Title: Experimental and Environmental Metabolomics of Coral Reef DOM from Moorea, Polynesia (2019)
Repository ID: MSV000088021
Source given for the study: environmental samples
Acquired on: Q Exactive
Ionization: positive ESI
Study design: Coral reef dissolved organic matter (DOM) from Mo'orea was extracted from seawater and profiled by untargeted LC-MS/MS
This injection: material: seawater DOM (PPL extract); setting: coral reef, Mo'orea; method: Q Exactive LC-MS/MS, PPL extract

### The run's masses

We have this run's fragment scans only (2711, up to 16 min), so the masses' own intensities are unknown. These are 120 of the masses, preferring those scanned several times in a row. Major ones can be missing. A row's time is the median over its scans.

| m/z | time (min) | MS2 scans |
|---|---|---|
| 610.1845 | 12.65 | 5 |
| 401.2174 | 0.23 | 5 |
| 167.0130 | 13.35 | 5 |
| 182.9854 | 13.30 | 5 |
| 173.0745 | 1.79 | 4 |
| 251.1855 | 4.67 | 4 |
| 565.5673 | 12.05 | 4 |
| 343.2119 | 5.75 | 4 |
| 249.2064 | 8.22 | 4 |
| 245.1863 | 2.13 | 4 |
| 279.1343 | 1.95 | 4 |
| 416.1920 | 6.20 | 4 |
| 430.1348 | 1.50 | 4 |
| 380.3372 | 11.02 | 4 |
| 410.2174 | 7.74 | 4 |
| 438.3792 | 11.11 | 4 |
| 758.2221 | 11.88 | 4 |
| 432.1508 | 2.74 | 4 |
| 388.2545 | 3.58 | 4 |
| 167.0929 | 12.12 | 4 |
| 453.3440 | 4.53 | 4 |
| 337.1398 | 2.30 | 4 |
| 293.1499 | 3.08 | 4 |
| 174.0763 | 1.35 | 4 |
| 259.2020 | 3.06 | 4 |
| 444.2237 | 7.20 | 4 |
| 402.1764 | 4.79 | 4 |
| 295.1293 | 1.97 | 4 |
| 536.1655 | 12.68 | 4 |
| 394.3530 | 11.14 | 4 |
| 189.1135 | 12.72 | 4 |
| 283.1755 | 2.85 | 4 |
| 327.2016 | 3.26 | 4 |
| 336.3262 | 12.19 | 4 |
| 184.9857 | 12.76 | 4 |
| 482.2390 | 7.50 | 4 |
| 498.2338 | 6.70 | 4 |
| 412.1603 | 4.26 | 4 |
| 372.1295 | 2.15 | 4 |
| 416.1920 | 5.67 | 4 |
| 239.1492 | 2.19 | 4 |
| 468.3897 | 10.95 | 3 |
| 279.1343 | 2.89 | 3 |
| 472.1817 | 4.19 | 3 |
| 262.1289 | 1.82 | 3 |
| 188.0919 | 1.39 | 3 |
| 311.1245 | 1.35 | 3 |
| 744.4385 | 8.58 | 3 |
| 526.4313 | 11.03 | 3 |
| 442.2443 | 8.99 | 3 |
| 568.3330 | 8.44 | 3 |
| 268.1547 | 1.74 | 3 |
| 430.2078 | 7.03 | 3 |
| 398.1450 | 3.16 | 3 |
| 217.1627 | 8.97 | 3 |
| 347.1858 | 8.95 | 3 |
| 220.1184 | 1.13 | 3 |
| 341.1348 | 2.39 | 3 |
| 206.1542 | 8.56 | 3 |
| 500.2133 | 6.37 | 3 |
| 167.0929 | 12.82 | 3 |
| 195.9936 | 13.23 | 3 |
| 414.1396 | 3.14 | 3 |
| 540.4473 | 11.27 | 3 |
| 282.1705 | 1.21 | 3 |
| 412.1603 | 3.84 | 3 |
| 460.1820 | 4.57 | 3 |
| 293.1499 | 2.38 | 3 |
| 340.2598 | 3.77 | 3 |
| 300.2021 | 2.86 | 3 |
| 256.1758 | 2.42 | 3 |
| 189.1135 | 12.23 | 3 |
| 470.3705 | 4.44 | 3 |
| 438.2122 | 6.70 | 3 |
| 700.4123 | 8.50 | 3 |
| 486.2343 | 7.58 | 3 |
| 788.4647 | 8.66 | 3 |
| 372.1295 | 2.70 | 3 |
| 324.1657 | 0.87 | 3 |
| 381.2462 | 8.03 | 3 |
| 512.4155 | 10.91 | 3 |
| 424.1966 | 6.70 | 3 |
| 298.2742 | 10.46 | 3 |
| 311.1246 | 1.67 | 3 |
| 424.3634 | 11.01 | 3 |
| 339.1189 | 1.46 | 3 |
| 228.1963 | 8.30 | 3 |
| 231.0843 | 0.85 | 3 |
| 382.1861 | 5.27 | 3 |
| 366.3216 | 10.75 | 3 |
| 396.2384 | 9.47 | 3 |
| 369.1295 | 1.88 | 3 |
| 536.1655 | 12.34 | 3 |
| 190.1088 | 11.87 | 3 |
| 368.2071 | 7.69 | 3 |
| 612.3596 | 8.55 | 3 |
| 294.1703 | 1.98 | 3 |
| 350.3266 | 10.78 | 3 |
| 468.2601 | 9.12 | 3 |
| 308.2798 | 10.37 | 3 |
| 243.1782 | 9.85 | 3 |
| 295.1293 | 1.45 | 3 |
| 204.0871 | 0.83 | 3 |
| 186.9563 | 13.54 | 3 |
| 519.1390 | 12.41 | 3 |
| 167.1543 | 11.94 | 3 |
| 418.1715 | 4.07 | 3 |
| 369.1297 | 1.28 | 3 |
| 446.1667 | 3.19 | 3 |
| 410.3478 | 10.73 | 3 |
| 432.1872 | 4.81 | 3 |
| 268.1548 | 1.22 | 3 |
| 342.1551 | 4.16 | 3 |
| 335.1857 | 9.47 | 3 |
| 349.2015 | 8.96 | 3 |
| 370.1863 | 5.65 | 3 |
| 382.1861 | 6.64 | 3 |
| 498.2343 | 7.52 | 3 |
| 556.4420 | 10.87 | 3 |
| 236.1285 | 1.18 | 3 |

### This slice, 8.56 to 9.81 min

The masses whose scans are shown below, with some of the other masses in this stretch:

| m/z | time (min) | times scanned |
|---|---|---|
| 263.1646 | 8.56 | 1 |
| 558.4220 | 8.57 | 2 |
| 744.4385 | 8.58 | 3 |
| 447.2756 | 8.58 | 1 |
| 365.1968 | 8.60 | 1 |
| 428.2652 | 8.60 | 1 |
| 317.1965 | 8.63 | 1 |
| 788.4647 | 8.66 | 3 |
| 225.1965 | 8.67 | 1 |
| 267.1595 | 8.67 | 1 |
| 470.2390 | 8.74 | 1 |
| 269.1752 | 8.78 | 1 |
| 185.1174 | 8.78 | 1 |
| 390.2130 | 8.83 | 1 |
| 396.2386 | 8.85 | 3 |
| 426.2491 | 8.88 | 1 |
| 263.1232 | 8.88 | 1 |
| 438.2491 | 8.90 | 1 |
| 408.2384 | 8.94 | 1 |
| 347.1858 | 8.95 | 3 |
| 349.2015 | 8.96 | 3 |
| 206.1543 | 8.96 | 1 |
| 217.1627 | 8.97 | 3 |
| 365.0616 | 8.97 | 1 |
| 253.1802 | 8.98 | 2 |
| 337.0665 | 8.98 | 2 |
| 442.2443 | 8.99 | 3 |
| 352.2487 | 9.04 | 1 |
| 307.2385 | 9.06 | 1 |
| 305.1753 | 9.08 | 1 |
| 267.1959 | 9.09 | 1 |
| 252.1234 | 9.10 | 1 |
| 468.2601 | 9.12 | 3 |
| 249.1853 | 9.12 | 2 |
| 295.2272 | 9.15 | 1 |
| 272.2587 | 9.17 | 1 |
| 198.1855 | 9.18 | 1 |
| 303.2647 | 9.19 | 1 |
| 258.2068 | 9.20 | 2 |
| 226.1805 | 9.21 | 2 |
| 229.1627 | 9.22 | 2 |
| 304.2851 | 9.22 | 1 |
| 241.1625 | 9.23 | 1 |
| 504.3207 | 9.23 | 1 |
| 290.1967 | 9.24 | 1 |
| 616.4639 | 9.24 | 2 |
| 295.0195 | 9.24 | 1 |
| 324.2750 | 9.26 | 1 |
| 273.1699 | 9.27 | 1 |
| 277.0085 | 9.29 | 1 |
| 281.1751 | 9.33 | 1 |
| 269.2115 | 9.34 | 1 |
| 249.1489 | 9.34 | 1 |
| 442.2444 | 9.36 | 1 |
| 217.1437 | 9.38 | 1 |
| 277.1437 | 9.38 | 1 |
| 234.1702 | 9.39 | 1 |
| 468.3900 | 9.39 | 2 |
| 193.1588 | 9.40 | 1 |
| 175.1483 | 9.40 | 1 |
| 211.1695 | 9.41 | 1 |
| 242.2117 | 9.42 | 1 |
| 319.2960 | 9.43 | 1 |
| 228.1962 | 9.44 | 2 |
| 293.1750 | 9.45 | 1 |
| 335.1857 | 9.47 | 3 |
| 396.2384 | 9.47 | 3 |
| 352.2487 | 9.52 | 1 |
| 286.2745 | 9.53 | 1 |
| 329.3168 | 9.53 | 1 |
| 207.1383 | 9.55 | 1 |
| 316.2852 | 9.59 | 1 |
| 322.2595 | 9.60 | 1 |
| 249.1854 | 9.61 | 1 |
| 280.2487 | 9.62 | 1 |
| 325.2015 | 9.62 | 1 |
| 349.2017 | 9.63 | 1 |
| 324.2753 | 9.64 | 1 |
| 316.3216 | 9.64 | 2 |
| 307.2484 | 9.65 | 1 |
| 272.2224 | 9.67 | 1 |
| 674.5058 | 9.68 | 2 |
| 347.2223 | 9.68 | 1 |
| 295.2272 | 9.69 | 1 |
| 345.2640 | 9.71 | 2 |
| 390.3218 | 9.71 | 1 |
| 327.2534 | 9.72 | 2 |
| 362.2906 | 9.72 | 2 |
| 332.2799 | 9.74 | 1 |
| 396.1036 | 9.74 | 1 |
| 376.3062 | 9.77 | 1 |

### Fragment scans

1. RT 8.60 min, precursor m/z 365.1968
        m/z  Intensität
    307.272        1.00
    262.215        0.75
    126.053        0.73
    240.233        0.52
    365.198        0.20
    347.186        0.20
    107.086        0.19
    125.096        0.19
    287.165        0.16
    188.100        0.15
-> C20H29O6+; most likely C20H28O6 as [M+H]+. No structure assigned.

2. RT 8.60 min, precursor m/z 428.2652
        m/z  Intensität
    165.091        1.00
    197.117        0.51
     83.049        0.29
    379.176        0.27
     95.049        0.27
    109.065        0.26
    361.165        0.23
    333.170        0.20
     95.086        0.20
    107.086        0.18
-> C22H38NO7+; most likely C22H37NO7 as [M+H]+. No structure assigned. Estimated probability 0.85.
Assigned peaks:
  83.049: C5H7O+
  95.049: C6H7O+
  95.086: C7H11+
  107.086: C8H11+
  109.065: C7H9O+
  165.091: C10H13O2+
  197.117: C11H17O3+
  333.170: C19H25O5+

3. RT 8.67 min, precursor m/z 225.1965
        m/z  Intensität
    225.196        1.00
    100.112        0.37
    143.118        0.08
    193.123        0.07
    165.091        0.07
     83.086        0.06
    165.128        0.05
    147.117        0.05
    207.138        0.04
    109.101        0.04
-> [M+H]+ of C13H24N2O, probably Dicyclohexylurea, O=C(NC1CCCCC1)NC1CCCCC1. Estimated probability 0.70.
Assigned peaks:
  83.086: C6H11+
  100.112: C6H14N+
  109.101: C8H13+
  143.118: C7H15N2O+ loss of C6H10
  147.117: C11H15+
  165.128: C11H17O+ loss of C2H8N2
  225.196: C13H25N2O+ (precursor)
Candidates for C13H24N2O [M+H]+, with the chance of each:
  Dicyclohexylurea, O=C(NC1CCCCC1)NC1CCCCC1: 0.70
  none of these: 0.30

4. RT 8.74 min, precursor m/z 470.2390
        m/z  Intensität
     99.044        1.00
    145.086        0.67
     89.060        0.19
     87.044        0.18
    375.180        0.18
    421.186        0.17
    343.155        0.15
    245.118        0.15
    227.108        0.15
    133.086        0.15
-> C23H36NO9+; most likely C23H32O9 as [M+NH4]+. No structure assigned. Estimated probability 0.89.
Assigned peaks:
  87.044: C4H7O2+
  89.060: C4H9O2+
  99.044: C5H7O2+
  133.086: C6H13O3+
  145.086: C7H13O3+
  227.108: C15H15O2+
  245.118: C15H17O3+
  343.155: C20H23O5+
  375.180: C21H27O6+
  421.186: C22H29O8+

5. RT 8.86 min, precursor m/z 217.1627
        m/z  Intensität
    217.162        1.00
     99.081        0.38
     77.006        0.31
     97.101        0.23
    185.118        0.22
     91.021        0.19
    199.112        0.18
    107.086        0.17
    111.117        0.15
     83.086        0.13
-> C12H25OS+; most likely C12H24OS as [M+H]+. No structure assigned. This scan alone may not settle the call. Estimated probability 0.85.
Assigned peaks:
  77.006: C2H5OS+
  83.086: C6H11+
  91.021: C3H7OS+
  97.101: C7H13+
  99.081: C6H11O+
  107.086: C8H11+
  111.117: C8H15+
  217.162: C12H25OS+ (precursor)

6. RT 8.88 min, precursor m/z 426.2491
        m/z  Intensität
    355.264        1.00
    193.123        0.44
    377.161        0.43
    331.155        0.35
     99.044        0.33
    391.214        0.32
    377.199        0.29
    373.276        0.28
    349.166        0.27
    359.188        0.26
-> The ion is C22H36NO7+. This scan alone may not settle the call.

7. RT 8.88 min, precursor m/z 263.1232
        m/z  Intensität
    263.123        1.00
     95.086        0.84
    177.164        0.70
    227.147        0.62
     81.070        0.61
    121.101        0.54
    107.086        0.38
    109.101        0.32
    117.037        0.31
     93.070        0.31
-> Tentative composition C13H24ClOS+. Estimated probability 0.53.
Assigned peaks:
  81.070: C6H9+
  93.070: C7H9+
  95.086: C7H11+
  107.086: C8H11+
  109.101: C8H13+
  117.037: C5H9OS+
  121.101: C9H13+
  177.164: C13H21+
  227.147: C13H23OS+ loss of HCl
  263.123: C13H24ClOS+ (precursor)

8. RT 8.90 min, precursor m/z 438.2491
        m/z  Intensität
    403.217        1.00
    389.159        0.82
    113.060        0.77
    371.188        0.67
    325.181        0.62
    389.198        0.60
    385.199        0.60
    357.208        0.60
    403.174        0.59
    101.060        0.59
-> C23H36NO7+; most likely C23H32O7 as [M+NH4]+. No structure assigned. Estimated probability 0.94.
Assigned peaks:
  101.060: C5H9O2+
  113.060: C6H9O2+
  325.181: C21H25O3+

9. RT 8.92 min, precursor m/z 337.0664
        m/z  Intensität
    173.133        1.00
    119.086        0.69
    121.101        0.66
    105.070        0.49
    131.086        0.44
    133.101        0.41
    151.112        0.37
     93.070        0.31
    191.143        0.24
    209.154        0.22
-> Fragments with one fitting formula: 133.101 C10H13+, 131.086 C10H11+, 121.101 C9H13+, 119.086 C9H11+, 105.070 C8H9+, 93.070 C7H9+.

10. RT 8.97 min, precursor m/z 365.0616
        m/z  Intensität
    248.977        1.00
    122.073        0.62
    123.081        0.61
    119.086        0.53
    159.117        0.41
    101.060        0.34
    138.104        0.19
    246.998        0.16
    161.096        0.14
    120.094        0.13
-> Fragments with one fitting formula: 159.117 C12H15+, 123.081 C8H11O+, 119.086 C9H11+, 101.060 C5H9O2+.

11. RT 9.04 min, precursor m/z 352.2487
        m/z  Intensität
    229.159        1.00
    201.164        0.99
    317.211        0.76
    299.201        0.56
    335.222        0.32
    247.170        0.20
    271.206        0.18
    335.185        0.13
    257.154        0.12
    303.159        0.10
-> C20H34NO4+; most likely C20H30O4 as [M+NH4]+. No structure assigned. Estimated probability 0.99.
Assigned peaks:
  201.164: C15H21+
  247.170: C16H23O2+
  257.154: C17H21O2+
  271.206: C19H27O+
  299.201: C20H27O2+ loss of 2 H2O + NH3
  317.211: C20H29O3+ loss of H2O + NH3
  335.222: C20H31O4+ loss of NH3

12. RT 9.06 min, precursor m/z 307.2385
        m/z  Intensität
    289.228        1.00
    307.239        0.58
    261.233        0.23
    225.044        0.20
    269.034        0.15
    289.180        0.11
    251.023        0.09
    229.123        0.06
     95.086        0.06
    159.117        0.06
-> C18H31N2O2+; most likely C18H30N2O2 as [M+H]+. No structure assigned. This scan alone may not settle the call. Estimated probability 0.75.
Assigned peaks:
  95.086: C7H11+
  159.117: C12H15+
  261.233: C17H29N2+ loss of CH2O2
  289.228: C18H29N2O+ loss of H2O
  307.239: C18H31N2O2+ (precursor)

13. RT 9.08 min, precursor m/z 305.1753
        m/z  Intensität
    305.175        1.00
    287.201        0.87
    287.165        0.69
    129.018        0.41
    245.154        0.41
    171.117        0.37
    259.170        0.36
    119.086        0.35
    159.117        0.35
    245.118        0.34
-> The ion is C18H25O4+. Estimated probability 1.00.
Assigned peaks:
  119.086: C9H11+
  129.018: C5H5O4+
  159.117: C12H15+
  171.117: C13H15+
  245.118: C15H17O3+ loss of C3H8O
  245.154: C16H21O2+ loss of C2H4O2
  259.170: C17H23O2+ loss of CH2O2
  287.165: C18H23O3+ loss of H2O
  305.175: C18H25O4+ (precursor)

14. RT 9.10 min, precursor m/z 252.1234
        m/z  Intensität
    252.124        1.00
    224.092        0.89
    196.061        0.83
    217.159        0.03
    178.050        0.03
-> [M+H]+ of C13H17NO4, probably CCOC(=O)c1cc(C(=O)OCC)c(C)nc1C. Estimated probability 0.73. Likely class: Pyridines and derivatives.
Assigned peaks:
  196.061: C9H10NO4+ loss of C4H8
  224.092: C11H14NO4+ loss of C2H4
  252.124: C13H18NO4+ (precursor)
Candidates for C13H17NO4 [M+H]+, with the chance of each:
  CCOC(=O)c1cc(C(=O)OCC)c(C)nc1C: 0.73
  diethyl 2-ethylpyridine-3,5-dicarboxylate, CCOC(=O)c1cnc(CC)c(C(=O)OCC)c1: 0.08
  none of these: 0.19

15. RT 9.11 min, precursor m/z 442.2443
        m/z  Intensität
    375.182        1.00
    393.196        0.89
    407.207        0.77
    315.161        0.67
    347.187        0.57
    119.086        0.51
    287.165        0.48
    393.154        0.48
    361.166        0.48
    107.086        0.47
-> C22H36NO8+; most likely C22H32O8 as [M+NH4]+. No structure assigned. Estimated probability 0.97.
Assigned peaks:
  107.086: C8H11+
  119.086: C9H11+
  361.166: C20H25O6+
  407.207: C22H31O7+ loss of H2O + NH3

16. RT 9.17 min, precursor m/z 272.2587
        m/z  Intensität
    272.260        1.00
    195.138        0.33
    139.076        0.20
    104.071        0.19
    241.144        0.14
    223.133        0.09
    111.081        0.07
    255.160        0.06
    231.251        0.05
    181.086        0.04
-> C16H34NO2+; most likely C16H33NO2 as [M+H]+. No structure assigned.

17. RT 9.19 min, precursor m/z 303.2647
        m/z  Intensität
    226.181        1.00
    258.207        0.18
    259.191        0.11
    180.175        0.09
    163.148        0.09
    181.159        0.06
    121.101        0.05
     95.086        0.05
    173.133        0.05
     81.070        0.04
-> Tentative composition C16H35N2O3+. Estimated probability 0.60.
Assigned peaks:
  81.070: C6H9+
  95.086: C7H11+
  121.101: C9H13+
  163.148: C12H19+
  226.181: C13H24NO2+
  258.207: C14H28NO3+ loss of C2H7N

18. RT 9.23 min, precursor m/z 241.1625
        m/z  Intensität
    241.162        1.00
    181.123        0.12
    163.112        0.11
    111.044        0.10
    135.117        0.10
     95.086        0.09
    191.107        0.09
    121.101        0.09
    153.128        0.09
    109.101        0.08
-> C14H25OS+; most likely C14H24OS as [M+H]+. No structure assigned. This scan alone may not settle the call. Estimated probability 0.81.
Assigned peaks:
  95.086: C7H11+
  109.101: C8H13+
  121.101: C9H13+
  135.117: C10H15+
  153.128: C10H17O+ loss of C4H8S
  163.112: C11H15O+
  241.162: C14H25OS+ (precursor)

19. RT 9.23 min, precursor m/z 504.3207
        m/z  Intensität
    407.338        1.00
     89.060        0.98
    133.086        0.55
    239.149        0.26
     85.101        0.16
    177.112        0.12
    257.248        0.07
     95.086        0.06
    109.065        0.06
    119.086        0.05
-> [M+NH4]+ of C22H46O9S; probably C12-alkyl-5-ethoxy-sulfate, CCCCCCCCCCCCOCCOCCOCCOCCOCCOS(=O)(=O)O or a near isomer. Estimated probability 0.72. Likely class: Organic sulfuric acids and derivatives.
Assigned peaks:
  85.101: C6H13+
  89.060: C4H9O2+
  95.086: C7H11+
  109.065: C7H9O+
  119.086: C9H11+
  133.086: C6H13O3+
  177.112: C8H17O4+
  239.149: C10H23O6+
  257.248: C16H33O2+
  407.338: C22H47O6+ loss of H3NO3S

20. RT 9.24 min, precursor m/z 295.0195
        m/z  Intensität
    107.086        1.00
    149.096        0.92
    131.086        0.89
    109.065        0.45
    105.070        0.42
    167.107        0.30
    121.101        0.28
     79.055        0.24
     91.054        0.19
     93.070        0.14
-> Fragments with one fitting formula: 109.065 C7H9O+, 93.070 C7H9+, 91.054 C7H7+, 79.055 C6H7+. Possible markers: 91.054 (benzyl or tropylium).

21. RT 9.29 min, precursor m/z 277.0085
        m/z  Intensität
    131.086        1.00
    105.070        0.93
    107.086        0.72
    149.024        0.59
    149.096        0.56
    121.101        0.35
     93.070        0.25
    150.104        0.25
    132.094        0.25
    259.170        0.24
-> No annotation.

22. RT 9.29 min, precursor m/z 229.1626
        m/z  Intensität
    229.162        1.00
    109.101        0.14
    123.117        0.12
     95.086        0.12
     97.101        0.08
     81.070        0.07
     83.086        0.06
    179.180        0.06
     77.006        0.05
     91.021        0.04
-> C13H25OS+; most likely C13H24OS as [M+H]+. No structure assigned. Estimated probability 0.89.
Assigned peaks:
  77.006: C2H5OS+
  81.070: C6H9+
  83.086: C6H11+
  91.021: C3H7OS+
  95.086: C7H11+
  97.101: C7H13+
  109.101: C8H13+
  123.117: C9H15+
  179.180: C13H23+ loss of H2OS
  229.162: C13H25OS+ (precursor)

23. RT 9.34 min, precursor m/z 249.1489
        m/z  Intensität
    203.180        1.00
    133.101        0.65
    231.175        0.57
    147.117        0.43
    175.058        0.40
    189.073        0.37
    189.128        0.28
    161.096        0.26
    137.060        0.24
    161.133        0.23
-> The ion is C15H21O3+. Estimated probability 1.00.
Assigned peaks:
  133.101: C10H13+
  137.060: C8H9O2+
  147.117: C11H15+
  161.096: C11H13O+ loss of C4H8O2
  161.133: C12H17+ loss of C3H4O3
  189.128: C13H17O+ loss of C2H4O2

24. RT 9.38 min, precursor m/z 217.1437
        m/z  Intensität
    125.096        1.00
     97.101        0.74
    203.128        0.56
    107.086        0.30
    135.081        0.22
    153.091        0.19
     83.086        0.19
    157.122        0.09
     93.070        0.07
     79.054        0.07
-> [M+H]+ of C11H20O4, probably Dimethyl azelate, COC(=O)CCCCCCCC(=O)OC. Estimated probability 0.71. Likely class: Fatty Acyls.
Assigned peaks:
  79.054: C6H7+
  83.086: C6H11+
  93.070: C7H9+
  97.101: C7H13+
  107.086: C8H11+
  125.096: C8H13O+ loss of C3H8O3
  135.081: C9H11O+
  153.091: C9H13O2+
  157.122: C9H17O2+ loss of C2H4O2
  203.128: C10H19O4+ loss of CH2
Candidates for C11H20O4 [M+H]+, with the chance of each:
  Dimethyl azelate, COC(=O)CCCCCCCC(=O)OC: 0.71
  10-Methoxy-10-oxodecanoic acid, COC(=O)CCCCCCCCC(=O)O: 0.04
  none of these: 0.25

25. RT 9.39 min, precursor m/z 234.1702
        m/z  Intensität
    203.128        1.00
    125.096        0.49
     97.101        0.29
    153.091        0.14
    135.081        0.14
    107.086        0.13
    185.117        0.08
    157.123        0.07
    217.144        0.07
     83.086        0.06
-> Elutes with scan 24, and the two masses fit one molecule, C11H20O4, as [M+H]+ there and [M+NH4]+ here. [M+NH4]+ of C11H20O4; best candidate, uncertain: Dimethyl azelate, COC(=O)CCCCCCCC(=O)OC. Estimated probability 0.52.
Assigned peaks:
  83.086: C6H11+
  97.101: C7H13+
  107.086: C8H11+
  125.096: C8H13O+
  135.081: C9H11O+
  153.091: C9H13O2+
  157.123: C9H17O2+ loss of C2H7NO2
  185.117: C10H17O3+
  203.128: C10H19O4+ loss of CH5N
  217.144: C11H21O4+ loss of NH3
Candidates for C11H20O4 [M+NH4]+, with the chance of each:
  Dimethyl azelate, COC(=O)CCCCCCCC(=O)OC: 0.52
  10-Methoxy-10-oxodecanoic acid, COC(=O)CCCCCCCCC(=O)O: 0.06
  none of these: 0.42

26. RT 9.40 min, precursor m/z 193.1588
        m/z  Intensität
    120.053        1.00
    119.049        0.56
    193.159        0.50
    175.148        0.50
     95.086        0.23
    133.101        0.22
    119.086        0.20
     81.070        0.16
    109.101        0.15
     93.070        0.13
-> The ion is C13H21O+. May be an in-source fragment. Estimated probability 1.00.
Assigned peaks:
  81.070: C6H9+
  93.070: C7H9+
  95.086: C7H11+ loss of C6H10O
  109.101: C8H13+ loss of C5H8O
  119.086: C9H11+ loss of C4H10O
  133.101: C10H13+ loss of C3H8O
  175.148: C13H19+ loss of H2O
  193.159: C13H21O+ (precursor)

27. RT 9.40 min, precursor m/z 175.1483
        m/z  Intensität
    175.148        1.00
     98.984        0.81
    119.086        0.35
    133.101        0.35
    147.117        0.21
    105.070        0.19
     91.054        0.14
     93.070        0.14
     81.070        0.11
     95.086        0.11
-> The ion is C13H19+. Estimated probability 0.98.
Assigned peaks:
  81.070: C6H9+ loss of C7H10
  91.054: C7H7+ loss of C6H12
  93.070: C7H9+ loss of C6H10
  95.086: C7H11+ loss of C6H8
  105.070: C8H9+ loss of C5H10
  119.086: C9H11+ loss of C4H8
  133.101: C10H13+ loss of C3H6
  147.117: C11H15+ loss of C2H4
  175.148: C13H19+ (precursor)
Candidates for C13H20O [M+H-H2O]+, with the chance of each:
  Ionone, CC(=O)C=CC1C(C)=CCCC1(C)C: 0.10
  2,4,7-Tridecatrienal, CCCCCC=CCC=CC=CC=O: 0.06
  CCC=CC=CC=CC=CC(O)CC (in silico): 0.04
  6-prop-1-en-2-yl-2,3,4,4a,5,6,7,8-octahydronaphthalen-2-ol, C=C(C)C1CCC2=CC(O)CCC2C1: 0.04
  C=CC=CCC(O)C=CC=CCCC (in silico): 0.03
  none of these: 0.73

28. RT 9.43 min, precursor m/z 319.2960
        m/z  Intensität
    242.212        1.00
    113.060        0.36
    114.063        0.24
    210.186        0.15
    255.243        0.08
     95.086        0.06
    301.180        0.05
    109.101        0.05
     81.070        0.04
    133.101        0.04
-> Tentative composition C17H39N2O3+. This ion alone may not settle the call. Estimated probability 0.72.
Assigned peaks:
  81.070: C6H9+
  95.086: C7H11+
  109.101: C8H13+
  113.060: C6H9O2+
  242.212: C14H28NO2+
  255.243: C15H31N2O+

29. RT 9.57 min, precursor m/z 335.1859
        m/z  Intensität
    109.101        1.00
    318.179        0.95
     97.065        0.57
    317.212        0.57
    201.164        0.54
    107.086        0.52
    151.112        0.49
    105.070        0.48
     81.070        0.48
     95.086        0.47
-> The ion is C19H27O5+. Estimated probability 1.00.
Assigned peaks:
  81.070: C6H9+
  95.086: C7H11+
  97.065: C6H9O+
  105.070: C8H9+
  107.086: C8H11+
  109.101: C8H13+
  151.112: C10H15O+
  201.164: C15H21+

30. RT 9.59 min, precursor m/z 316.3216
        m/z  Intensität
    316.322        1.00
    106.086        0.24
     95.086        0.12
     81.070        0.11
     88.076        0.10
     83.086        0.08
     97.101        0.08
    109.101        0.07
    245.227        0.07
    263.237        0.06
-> The ion is C19H42NO2+. Estimated probability 0.91.
Assigned peaks:
  81.070: C6H9+
  83.086: C6H11+
  95.086: C7H11+
  97.101: C7H13+
  109.101: C8H13+
  316.322: C19H42NO2+ (precursor)

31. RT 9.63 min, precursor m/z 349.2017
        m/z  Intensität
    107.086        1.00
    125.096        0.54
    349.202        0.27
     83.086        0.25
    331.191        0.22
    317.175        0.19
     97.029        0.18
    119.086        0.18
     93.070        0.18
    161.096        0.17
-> The ion is C20H29O5+. Estimated probability 1.00.
Assigned peaks:
  83.086: C6H11+
  93.070: C7H9+
  97.029: C5H5O2+
  107.086: C8H11+
  119.086: C9H11+
  125.096: C8H13O+
  161.096: C11H13O+
  317.175: C19H25O4+ loss of CH4O
  331.191: C20H27O4+ loss of H2O
  349.202: C20H29O5+ (precursor)

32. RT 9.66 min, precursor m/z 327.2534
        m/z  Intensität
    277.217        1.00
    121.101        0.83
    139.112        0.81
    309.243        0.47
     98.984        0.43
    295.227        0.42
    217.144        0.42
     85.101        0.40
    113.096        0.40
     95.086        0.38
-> C19H35O4+; most likely C19H34O4 as [M+H]+. No structure assigned. Estimated probability 0.95. Likely class: Fatty Acyls.
Assigned peaks:
  85.101: C6H13+
  95.086: C7H11+
  113.096: C7H13O+
  121.101: C9H13+
  139.112: C9H15O+
  217.144: C11H21O4+
  277.217: C18H29O2+
  295.227: C18H31O3+ loss of CH4O
  309.243: C19H33O3+ loss of H2O

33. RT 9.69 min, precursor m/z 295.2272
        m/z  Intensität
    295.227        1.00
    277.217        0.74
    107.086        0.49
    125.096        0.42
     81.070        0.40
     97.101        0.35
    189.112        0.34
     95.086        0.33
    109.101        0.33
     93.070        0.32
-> The ion is C18H31O3+. Estimated probability 1.00.
Assigned peaks:
  81.070: C6H9+
  93.070: C7H9+
  95.086: C7H11+
  97.101: C7H13+
  107.086: C8H11+
  109.101: C8H13+
  125.096: C8H13O+
  277.217: C18H29O2+ loss of H2O
  295.227: C18H31O3+ (precursor)

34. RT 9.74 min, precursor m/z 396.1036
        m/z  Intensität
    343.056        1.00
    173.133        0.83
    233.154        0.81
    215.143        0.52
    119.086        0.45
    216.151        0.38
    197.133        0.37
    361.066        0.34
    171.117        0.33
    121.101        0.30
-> Neutral losses: H2O + NH3 to 361.066. Fragments with one fitting formula: 173.133 C13H17+, 171.117 C13H15+, 121.101 C9H13+, 119.086 C9H11+. Candidate ion formulas, none certain: C19H23ClNO4S+ 0.16.

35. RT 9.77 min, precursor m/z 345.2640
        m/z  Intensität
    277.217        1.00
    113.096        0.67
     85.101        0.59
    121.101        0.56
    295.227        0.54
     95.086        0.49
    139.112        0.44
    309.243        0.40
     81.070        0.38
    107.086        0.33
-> A weak lead: FA 18:1;O3 methyl ester, C19H36O5, [M+H]+. Estimated probability 0.54.
Assigned peaks:
  81.070: C6H9+
  85.101: C6H13+
  95.086: C7H11+
  107.086: C8H11+
  113.096: C7H13O+
  121.101: C9H13+
  139.112: C9H15O+
  277.217: C18H29O2+
  295.227: C18H31O3+
  309.243: C19H33O3+ loss of 2 H2O

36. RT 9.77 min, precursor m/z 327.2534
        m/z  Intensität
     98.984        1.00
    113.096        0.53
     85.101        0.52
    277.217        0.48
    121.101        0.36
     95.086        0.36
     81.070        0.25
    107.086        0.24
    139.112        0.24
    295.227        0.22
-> Elutes with scan 35, and together they fit one molecule, C19H36O5, as [M+H]+ there and [M+H-H2O]+ here. The ion is then C19H35O4+.
Assigned peaks:
  81.070: C6H9+
  85.101: C6H13+
  95.086: C7H11+
  107.086: C8H11+
  113.096: C7H13O+
  121.101: C9H13+
  139.112: C9H15O+
  277.217: C18H29O2+
  295.227: C18H31O3+ loss of CH4O

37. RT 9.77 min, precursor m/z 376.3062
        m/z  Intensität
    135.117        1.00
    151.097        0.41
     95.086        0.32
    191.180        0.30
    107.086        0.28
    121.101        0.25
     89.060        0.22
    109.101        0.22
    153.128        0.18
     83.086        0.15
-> C20H42NO5+; most likely C20H38O5 as [M+NH4]+. No structure assigned. Estimated probability 0.89.
Assigned peaks:
  83.086: C6H11+
  95.086: C7H11+
  107.086: C8H11+
  109.101: C8H13+
  121.101: C9H13+
  135.117: C10H15+
  151.097: C6H15O4+
  153.128: C10H17O+
  191.180: C14H23+

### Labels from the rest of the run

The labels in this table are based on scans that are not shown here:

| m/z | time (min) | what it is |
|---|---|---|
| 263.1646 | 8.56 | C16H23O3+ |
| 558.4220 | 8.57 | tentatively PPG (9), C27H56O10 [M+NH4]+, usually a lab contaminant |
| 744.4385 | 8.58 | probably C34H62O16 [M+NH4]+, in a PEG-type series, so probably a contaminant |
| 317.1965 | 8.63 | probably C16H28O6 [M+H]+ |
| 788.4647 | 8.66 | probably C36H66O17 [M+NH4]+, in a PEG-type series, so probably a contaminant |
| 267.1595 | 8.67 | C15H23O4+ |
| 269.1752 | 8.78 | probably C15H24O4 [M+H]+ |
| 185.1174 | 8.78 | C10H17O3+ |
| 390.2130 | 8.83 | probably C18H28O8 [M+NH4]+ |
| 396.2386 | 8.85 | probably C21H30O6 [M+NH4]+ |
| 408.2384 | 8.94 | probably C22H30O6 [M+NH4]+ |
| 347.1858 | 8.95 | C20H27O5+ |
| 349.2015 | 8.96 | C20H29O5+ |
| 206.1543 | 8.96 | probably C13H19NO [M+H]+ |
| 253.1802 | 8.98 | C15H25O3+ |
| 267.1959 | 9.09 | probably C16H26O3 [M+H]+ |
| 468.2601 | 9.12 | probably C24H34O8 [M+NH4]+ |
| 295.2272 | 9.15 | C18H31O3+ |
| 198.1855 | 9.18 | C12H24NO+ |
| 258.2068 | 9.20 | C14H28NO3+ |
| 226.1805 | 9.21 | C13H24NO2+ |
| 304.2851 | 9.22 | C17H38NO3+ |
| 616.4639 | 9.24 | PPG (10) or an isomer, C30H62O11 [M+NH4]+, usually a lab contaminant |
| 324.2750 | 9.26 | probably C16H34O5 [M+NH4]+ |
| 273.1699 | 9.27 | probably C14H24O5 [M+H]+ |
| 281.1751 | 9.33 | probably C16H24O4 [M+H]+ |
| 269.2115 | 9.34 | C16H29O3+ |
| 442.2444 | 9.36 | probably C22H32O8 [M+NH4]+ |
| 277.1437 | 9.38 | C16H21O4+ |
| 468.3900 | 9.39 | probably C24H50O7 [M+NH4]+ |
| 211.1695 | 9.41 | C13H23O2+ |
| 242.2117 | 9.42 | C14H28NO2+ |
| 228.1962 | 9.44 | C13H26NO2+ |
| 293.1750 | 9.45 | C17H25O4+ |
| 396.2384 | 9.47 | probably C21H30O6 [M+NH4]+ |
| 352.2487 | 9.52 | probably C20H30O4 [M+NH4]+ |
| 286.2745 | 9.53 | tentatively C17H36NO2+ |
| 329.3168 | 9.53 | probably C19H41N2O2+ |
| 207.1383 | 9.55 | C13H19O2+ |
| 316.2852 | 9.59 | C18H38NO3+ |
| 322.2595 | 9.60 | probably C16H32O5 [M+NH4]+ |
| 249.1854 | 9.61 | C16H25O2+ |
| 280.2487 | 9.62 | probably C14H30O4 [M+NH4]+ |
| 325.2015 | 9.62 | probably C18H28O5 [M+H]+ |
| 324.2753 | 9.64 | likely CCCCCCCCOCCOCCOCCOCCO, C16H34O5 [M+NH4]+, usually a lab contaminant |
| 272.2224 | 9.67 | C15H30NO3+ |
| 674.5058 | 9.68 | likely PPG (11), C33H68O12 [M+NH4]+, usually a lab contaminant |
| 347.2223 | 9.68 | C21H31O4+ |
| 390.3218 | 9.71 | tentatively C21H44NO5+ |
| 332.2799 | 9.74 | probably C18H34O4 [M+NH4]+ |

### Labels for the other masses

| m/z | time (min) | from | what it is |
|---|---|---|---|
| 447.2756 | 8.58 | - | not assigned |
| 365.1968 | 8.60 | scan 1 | probably C20H28O6 [M+H]+ |
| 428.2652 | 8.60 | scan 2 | probably C22H37NO7 [M+H]+ |
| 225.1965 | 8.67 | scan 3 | likely Dicyclohexylurea, C13H24N2O [M+H]+, usually a lab contaminant |
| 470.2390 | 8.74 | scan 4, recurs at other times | probably C23H32O9 [M+NH4]+ (perhaps background, or a peak's tail) |
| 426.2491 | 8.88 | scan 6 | probably C22H36NO7+ |
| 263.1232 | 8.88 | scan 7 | tentatively C13H24ClOS+ |
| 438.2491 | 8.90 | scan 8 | probably C23H32O7 [M+NH4]+ |
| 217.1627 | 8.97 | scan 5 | probably C12H24OS [M+H]+ |
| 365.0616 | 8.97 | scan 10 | not assigned |
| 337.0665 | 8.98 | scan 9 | not assigned |
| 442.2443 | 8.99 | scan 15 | probably C22H32O8 [M+NH4]+ |
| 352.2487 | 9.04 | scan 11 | probably C20H30O4 [M+NH4]+ |
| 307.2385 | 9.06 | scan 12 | probably C18H30N2O2 [M+H]+ |
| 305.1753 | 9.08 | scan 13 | C18H25O4+ |
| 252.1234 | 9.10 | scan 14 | likely CCOC(=O)c1cc(C(=O)OCC)c(C)nc1C, C13H17NO4 [M+H]+ |
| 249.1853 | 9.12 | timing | probably [M+H-H2O]+ of the molecule that gives 267.1959 (C16H26O3) |
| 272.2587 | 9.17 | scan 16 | probably C16H33NO2 [M+H]+ |
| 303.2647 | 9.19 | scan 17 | tentatively C16H35N2O3+ |
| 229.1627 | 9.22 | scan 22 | probably C13H24OS [M+H]+ |
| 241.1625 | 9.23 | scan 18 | probably C14H24OS [M+H]+ |
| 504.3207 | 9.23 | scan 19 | likely C12-alkyl-5-ethoxy-sulfate or an isomer, C22H46O9S [M+NH4]+, usually a lab contaminant |
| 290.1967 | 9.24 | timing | probably [M+NH4]+ of the molecule that gives 273.1699 (C14H24O5) |
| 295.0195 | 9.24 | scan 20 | not assigned |
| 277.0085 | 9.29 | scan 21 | not assigned |
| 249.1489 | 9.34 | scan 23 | C15H21O3+ |
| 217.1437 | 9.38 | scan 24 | likely Dimethyl azelate, C11H20O4 [M+H]+ |
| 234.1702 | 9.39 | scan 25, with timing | probably [M+NH4]+ of the molecule that gives 217.1437 (likely Dimethyl azelate) |
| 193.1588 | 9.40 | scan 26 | C13H21O+ |
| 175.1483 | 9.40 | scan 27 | C13H19+ |
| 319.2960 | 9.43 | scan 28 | tentatively C17H39N2O3+ |
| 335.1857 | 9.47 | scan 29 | C19H27O5+ |
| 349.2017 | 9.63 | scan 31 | C20H29O5+ |
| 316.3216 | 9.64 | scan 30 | C19H42NO2+ |
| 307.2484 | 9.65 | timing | probably [M+H]+ of the molecule that gives 324.2753 (likely CCCCCCCCOCCOCCOCCOCCO), usually a lab contaminant |
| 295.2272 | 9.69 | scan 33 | C18H31O3+ |
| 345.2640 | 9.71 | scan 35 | tentatively FA 18:1;O3 methyl ester, C19H36O5 [M+H]+ |
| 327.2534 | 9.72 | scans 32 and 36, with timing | probably [M+H-H2O]+ of the molecule that gives 345.2640 (tentatively FA 18:1;O3 methyl ester) |
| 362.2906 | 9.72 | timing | probably [M+NH4]+ of the molecule that gives 345.2640 (tentatively FA 18:1;O3 methyl ester) |
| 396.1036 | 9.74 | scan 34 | not assigned |
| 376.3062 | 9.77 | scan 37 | probably C20H38O5 [M+NH4]+ |

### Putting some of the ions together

- At 9.09 min, 2 masses probably come from one molecule, C16H26O3: 267.1959 [M+H]+ and 249.1853 [M+H-H2O]+.
- At 9.27 min, 2 masses probably come from one molecule, C14H24O5: 273.1699 [M+H]+ and 290.1967 [M+NH4]+.
- At 9.38 min, 2 masses probably come from one molecule, likely Dimethyl azelate (C11H20O4): 217.1437 [M+H]+ and 234.1702 [M+NH4]+.
- At 9.64 min, 2 masses probably come from one molecule, likely CCCCCCCCOCCOCCOCCOCCO (C16H34O5), usually a lab contaminant: 324.2753 [M+NH4]+ and 307.2484 [M+H]+.
- At 9.71 min, 3 masses probably come from one molecule, tentatively FA 18:1;O3 methyl ester (C19H36O5): 345.2640 [M+H]+, 362.2906 [M+NH4]+ and 327.2534 [M+H-H2O]+.